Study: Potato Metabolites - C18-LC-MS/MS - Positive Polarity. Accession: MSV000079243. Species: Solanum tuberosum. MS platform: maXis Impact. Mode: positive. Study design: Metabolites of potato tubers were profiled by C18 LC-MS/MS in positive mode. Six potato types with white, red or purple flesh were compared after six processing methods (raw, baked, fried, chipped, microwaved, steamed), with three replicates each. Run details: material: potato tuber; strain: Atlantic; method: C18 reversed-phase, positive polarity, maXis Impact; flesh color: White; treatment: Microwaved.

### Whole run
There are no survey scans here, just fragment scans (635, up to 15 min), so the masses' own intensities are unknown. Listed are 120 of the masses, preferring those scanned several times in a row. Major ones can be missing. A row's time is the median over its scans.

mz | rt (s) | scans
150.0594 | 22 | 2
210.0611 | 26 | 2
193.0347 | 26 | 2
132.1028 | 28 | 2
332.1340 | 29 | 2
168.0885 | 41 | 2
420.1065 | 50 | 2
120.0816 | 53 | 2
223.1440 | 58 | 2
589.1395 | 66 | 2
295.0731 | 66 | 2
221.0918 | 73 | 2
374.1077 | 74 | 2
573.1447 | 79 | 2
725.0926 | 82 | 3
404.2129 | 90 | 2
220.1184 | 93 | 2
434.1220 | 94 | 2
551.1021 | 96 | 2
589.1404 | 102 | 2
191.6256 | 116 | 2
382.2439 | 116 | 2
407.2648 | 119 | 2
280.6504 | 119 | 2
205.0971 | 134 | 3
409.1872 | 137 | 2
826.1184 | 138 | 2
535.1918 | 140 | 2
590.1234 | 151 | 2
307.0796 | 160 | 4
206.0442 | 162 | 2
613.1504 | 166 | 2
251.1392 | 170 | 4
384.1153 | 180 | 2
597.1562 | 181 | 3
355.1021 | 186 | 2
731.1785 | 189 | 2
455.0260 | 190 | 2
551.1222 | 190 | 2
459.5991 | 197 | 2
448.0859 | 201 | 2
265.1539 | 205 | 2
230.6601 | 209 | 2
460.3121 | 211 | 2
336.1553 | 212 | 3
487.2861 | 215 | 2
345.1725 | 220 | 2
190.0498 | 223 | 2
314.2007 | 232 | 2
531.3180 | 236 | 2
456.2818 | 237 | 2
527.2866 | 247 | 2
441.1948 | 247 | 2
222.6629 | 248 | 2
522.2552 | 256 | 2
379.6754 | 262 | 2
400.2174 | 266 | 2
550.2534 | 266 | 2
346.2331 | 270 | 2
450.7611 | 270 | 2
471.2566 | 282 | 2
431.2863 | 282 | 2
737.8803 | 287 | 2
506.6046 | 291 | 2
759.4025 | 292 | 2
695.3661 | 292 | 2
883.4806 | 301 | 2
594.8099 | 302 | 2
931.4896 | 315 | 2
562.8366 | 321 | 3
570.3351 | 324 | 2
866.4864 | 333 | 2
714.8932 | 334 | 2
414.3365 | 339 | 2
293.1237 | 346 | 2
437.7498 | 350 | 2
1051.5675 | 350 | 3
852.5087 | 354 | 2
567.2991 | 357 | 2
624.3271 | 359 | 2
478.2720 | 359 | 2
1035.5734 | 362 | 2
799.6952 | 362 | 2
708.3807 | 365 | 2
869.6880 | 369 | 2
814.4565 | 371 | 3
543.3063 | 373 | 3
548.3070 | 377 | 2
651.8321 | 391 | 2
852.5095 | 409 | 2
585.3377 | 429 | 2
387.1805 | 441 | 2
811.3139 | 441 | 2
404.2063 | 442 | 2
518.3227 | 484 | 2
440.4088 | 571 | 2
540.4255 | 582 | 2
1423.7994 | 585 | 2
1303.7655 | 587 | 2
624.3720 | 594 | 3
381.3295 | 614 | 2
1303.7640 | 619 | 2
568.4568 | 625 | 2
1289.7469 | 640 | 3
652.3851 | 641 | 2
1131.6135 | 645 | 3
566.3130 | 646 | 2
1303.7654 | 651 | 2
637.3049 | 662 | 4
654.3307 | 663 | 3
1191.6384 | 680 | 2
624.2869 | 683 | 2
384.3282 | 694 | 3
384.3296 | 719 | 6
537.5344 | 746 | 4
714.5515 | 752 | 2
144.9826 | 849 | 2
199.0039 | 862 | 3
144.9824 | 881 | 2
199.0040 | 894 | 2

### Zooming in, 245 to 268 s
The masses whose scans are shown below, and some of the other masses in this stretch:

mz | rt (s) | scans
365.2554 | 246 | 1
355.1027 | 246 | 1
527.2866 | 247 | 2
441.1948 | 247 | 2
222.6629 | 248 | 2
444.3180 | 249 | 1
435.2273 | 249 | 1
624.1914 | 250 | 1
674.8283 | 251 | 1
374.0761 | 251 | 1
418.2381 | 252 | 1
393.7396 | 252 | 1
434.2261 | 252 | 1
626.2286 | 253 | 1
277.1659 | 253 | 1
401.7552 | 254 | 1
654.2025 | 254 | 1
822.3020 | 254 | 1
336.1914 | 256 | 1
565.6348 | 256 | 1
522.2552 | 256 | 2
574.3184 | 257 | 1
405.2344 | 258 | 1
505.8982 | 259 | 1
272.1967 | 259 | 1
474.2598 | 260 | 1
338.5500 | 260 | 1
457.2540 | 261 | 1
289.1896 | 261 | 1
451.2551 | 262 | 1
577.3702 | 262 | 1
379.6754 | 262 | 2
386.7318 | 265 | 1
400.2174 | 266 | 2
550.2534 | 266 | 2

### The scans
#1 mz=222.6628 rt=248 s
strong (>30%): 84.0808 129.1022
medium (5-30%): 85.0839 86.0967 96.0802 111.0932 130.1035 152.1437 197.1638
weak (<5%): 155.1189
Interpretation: Formula: undetermined. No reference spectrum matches.

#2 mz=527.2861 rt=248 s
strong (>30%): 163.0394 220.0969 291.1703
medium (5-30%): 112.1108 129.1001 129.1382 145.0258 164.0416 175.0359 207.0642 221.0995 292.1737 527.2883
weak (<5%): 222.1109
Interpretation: [M+H]+ of C28H38N4O6; best candidate, uncertain: O=C(C=Cc1ccc(O)c(O)c1)NCCCNCCCCNCCCNC(=O)C=Cc1ccc(O)c(O)c1. Likely class: Cinnamic acids and derivatives.
Peaks:
129.1382 C7H17N2+
163.0394 C9H7O3+
175.0359 C5H7N2O5+
207.0642 C11H11O4+
220.0969 C12H14NO3+
291.1703 C16H23N2O3+
527.2883 C28H39N4O6+ precursor
Candidates for C28H38N4O6 [M+H]+, with the chance of each:
O=C(C=Cc1ccc(O)c(O)c1)NCCCNCCCCNCCCNC(=O)C=Cc1ccc(O)c(O)c1 61%
NCCCNCCCCN(CCCNC(=O)C=Cc1ccc(O)c(O)c1)C(=O)C=Cc1ccc(O)c(O)c1 4%
NCCCN(CCCCN(CCCN)C(=O)C=Cc1ccc(O)c(O)c1)C(=O)C=Cc1ccc(O)c(O)c1 4%
other 31%

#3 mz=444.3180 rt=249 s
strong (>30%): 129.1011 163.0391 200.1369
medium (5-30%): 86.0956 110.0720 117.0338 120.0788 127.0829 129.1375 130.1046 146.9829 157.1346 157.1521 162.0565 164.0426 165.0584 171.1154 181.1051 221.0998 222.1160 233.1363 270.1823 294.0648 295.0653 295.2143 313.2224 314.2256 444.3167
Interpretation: Likely formula C21H41N5O5 ([M+H]+, ion C21H42N5O5+). Likely class: Polypeptides. This scan alone may not settle the call.
Peaks:
86.0956 C5H12N+
110.0720 C5H8N3+
117.0338 C8H5O+
129.1375 C7H17N2+
157.1346 C8H17N2O+
163.0391 C9H7O3+
222.1160 C15H14N2+•
270.1823 C13H24N3O3+ (loss of C8H18N2O2)
313.2224 C15H29N4O3+ (loss of C6H13NO2)
444.3167 C21H42N5O5+ precursor

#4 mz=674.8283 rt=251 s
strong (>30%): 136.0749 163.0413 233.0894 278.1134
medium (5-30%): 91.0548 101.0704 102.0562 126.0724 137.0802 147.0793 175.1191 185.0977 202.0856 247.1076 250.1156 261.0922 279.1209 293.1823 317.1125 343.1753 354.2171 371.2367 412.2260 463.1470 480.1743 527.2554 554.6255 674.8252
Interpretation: Fragments with one fitting formula: 102.0562 C4H8NO2+, 101.0704 C4H9N2O+, 91.0548 C7H7+. Often a marker: 91.0548 (benzyl or tropylium); isomers are possible. Formula: undetermined. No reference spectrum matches.

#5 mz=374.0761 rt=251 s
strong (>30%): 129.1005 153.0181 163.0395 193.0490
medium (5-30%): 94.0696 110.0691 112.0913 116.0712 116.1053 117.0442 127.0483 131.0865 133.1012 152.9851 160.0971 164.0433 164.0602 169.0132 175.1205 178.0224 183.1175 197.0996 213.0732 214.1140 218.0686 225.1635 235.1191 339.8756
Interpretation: Fragments with one fitting formula: 133.1012 C10H13+, 131.0865 C10H11+, 116.0712 C5H10NO2+. Formula: undetermined. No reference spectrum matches.

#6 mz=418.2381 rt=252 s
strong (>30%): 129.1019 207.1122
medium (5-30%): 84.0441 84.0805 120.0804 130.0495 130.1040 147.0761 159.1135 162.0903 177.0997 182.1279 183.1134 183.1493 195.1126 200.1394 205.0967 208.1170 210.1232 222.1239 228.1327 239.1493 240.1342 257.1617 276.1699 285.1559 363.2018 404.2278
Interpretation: Fragments with one fitting formula: 147.0761 C5H11N2O3+, 130.0495 C5H8NO3+, 84.0805 C5H10N+, 84.0441 C4H6NO+. Formula: undetermined. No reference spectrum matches.

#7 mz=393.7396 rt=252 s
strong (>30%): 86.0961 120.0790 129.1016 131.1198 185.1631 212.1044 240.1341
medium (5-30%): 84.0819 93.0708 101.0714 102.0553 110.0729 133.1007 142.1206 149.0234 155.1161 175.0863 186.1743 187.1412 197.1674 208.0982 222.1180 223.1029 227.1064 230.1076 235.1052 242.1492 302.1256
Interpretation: Fragments with one fitting formula: 133.1007 C10H13+, 102.0553 C4H8NO2+, 101.0714 C4H9N2O+, 93.0708 C7H9+, 86.0961 C5H12N+, 84.0819 C5H10N+. Often a marker: 86.0961 (leucine or isoleucine immonium), 84.0819 (lysine or pipecolate immonium); isomers are possible. Formula: undetermined. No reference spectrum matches.

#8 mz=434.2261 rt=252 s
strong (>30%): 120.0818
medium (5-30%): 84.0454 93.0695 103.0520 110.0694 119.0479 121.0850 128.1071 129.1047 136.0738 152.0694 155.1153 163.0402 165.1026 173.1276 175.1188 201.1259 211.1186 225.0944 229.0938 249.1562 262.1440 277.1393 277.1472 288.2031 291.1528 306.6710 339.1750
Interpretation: Fragments with one fitting formula: 93.0695 C7H9+, 84.0454 C4H6NO+. Formula: undetermined. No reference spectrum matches.

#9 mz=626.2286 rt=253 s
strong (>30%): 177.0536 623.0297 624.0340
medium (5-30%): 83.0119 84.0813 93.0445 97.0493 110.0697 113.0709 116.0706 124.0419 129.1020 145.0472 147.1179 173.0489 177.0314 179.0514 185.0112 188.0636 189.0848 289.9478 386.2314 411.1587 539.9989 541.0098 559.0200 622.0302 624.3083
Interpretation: Composition C25H40NO17+; not identified further. This scan alone may not settle the call. Some main peaks are unassigned, so the spectrum may be mixed.

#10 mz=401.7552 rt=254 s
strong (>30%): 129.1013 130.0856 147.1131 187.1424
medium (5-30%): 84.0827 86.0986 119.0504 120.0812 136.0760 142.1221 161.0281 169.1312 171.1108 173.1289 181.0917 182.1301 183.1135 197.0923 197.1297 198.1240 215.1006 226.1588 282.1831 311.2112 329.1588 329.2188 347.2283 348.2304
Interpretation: Formula: undetermined. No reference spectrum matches.

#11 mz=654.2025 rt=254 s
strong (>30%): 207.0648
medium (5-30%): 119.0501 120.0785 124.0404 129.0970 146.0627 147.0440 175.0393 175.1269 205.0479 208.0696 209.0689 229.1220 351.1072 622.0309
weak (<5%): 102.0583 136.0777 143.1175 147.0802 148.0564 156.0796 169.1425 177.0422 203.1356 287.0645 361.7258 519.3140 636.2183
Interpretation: Tentative composition C29H36NO16+.
Peaks:
119.0501 C8H7O+
147.0440 C9H7O2+
147.0802 C10H11O+
156.0796 C11H10N+
175.0393 C10H7O3+
207.0648 C11H11O4+
229.1220 C15H17O2+
351.1072 C17H19O8+

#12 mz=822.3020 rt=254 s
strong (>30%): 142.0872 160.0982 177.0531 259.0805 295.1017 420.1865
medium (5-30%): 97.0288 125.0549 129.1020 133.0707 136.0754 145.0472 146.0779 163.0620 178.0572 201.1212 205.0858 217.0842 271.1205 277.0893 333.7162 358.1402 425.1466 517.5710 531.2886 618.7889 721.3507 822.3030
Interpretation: Fragments with one fitting formula: 142.0872 C7H12NO2+. Formula: undetermined. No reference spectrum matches.

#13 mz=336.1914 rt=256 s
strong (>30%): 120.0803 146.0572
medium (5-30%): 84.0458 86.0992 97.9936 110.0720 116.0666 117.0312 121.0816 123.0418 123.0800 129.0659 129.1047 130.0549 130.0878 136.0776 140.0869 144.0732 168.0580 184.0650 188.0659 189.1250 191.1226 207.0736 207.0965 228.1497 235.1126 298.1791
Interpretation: Formula: undetermined. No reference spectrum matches.

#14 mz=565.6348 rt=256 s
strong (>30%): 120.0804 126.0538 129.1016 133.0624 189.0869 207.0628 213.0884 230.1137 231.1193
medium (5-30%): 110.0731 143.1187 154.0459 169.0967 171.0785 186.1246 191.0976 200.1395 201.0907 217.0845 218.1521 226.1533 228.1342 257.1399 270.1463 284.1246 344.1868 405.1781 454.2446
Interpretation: Fragments with one fitting formula: 143.1187 C7H15N2O+. Formula: undetermined. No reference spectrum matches.

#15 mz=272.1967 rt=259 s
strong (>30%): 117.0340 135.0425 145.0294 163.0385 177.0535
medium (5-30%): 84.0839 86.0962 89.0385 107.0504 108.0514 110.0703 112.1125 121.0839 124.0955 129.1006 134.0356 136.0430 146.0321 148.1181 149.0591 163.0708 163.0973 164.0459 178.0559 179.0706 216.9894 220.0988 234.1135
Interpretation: Fragments with one fitting formula: 112.1125 C7H14N+, 86.0962 C5H12N+. Formula: undetermined. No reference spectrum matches.

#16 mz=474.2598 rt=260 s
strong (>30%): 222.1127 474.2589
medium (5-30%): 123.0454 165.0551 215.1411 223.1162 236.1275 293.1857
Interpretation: [M+H]+ of C25H35N3O6, probably Di-dihydrocaffeoyl spermidine, O=C(CCc1ccc(O)c(O)c1)NCCCCNCCCNC(=O)CCc1ccc(O)c(O)c1. Likely class: Phenols.
Peaks:
165.0551 C9H9O3+ from *C(=O)CCc1ccc(O)c(O)c1
222.1127 C12H16NO3+ from *CCCNC(=O)CCc1ccc(O)c(O)c1
236.1275 C13H18NO3+ from *CCCCNC(=O)CCc1ccc(O)c(O)c1
293.1857 C16H25N2O3+ (loss of C9H11NO3)
474.2589 C25H36N3O6+ precursor
Candidates for C25H35N3O6 [M+H]+, with the chance of each:
Di-dihydrocaffeoyl spermidine, O=C(CCc1ccc(O)c(O)c1)NCCCCNCCCNC(=O)CCc1ccc(O)c(O)c1 78%
NCCCCN(CCCNC(=O)CCc1ccc(O)c(O)c1)C(=O)CCc1ccc(O)c(O)c1 6%
NCCCNCCCCN(C(=O)CCc1ccc(O)c(O)c1)C(=O)CCc1ccc(O)c(O)c1 3%
NCCCN(CCCCNC(=O)CCc1ccc(O)c(O)c1)C(=O)CCc1ccc(O)c(O)c1 3%
other 10%

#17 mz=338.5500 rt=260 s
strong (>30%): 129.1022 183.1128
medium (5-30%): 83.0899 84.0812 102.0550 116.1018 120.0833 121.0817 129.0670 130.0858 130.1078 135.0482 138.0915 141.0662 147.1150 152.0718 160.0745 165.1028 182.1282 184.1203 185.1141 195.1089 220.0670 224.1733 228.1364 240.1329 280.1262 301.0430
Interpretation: Fragments with one fitting formula: 102.0550 C4H8NO2+, 84.0812 C5H10N+. Often a marker: 84.0812 (lysine or pipecolate immonium); isomers are possible. Formula: undetermined. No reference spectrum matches.

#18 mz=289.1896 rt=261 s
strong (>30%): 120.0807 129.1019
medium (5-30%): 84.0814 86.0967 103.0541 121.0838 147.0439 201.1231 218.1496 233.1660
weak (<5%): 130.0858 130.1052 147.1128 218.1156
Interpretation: Fragments with one fitting formula: 103.0541 C8H7+, 86.0967 C5H12N+, 84.0814 C5H10N+. Often a marker: 84.0814 (lysine or pipecolate immonium); isomers are possible. Formula: undetermined. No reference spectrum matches.

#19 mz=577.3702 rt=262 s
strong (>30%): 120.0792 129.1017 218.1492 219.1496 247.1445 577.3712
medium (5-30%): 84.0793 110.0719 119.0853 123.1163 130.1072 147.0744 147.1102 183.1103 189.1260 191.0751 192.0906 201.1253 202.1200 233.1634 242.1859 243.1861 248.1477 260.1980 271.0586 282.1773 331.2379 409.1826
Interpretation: [M+H]+ of C29H48N6O6; a weak lead is CC(C)CC(NC(=O)C(N)CCCCN)C(=O)NC(C(=O)NC(Cc1ccccc1)C(=O)NC(C)C(=O)O)C(C)C or something close to it.
Peaks:
110.0719 C5H8N3+
119.0853 C9H11+
123.1163 C9H15+
183.1103 C4H15N4O4+
192.0906 C10H12N2O2+•
201.1253 C12H15N3+•
218.1492 C9H20N3O3+
219.1496 C13H19N2O+
242.1859 C12H24N3O2+
243.1861 C16H23N2+
247.1445 C14H19N2O2+
260.1980 C12H26N3O3+
282.1773 C9H24N5O5+
331.2379 C20H31N2O2+
409.1826 C17H25N6O6+ (loss of C12H24)
577.3712 C29H49N6O6+ precursor

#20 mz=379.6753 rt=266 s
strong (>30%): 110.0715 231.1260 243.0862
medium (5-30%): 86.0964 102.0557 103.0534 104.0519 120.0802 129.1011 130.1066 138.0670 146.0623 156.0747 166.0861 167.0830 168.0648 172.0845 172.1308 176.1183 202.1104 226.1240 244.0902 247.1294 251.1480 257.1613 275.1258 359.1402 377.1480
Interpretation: Fragments with one fitting formula: 102.0557 C4H8NO2+, 86.0964 C5H12N+. Formula: undetermined. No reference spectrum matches.

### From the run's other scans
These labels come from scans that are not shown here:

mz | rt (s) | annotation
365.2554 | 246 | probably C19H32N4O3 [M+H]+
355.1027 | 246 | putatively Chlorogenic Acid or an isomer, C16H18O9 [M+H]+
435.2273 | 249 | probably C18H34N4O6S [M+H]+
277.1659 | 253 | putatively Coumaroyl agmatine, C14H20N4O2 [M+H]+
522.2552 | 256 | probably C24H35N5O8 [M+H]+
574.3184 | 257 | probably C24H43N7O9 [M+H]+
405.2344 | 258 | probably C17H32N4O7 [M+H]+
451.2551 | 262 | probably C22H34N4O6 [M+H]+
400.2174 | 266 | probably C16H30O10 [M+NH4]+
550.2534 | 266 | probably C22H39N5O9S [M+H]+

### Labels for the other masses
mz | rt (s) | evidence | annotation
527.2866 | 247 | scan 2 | tentatively O=C(C=Cc1ccc(O)c(O)c1)NCCCNCCCCNCCCNC(=O)C=Cc1ccc(O)c(O)c1, C28H38N4O6 [M+H]+
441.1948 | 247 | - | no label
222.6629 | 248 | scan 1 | no label
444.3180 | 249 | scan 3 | probably C21H41N5O5 [M+H]+
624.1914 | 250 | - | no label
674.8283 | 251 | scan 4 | no label
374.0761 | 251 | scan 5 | no label
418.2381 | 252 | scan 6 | no label
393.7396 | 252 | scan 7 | no label
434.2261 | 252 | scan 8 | no label
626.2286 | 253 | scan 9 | probably C25H40NO17+ (the spectrum may be mixed)
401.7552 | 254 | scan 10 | no label
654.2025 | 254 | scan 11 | tentatively C29H36NO16+
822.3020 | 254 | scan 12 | no label
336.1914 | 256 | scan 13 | no label
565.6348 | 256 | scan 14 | no label
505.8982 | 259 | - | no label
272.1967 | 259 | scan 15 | no label
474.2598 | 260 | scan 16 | likely Di-dihydrocaffeoyl spermidine, C25H35N3O6 [M+H]+
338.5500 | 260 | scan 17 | no label
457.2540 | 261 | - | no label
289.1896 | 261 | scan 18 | no label
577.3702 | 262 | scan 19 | tentatively CC(C)CC(NC(=O)C(N)CCCCN)C(=O)NC(C(=O)NC(Cc1ccccc1)C(=O)NC(C)C(=O)O)C(C)C or an isomer, C29H48N6O6 [M+H]+
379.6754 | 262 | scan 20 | no label
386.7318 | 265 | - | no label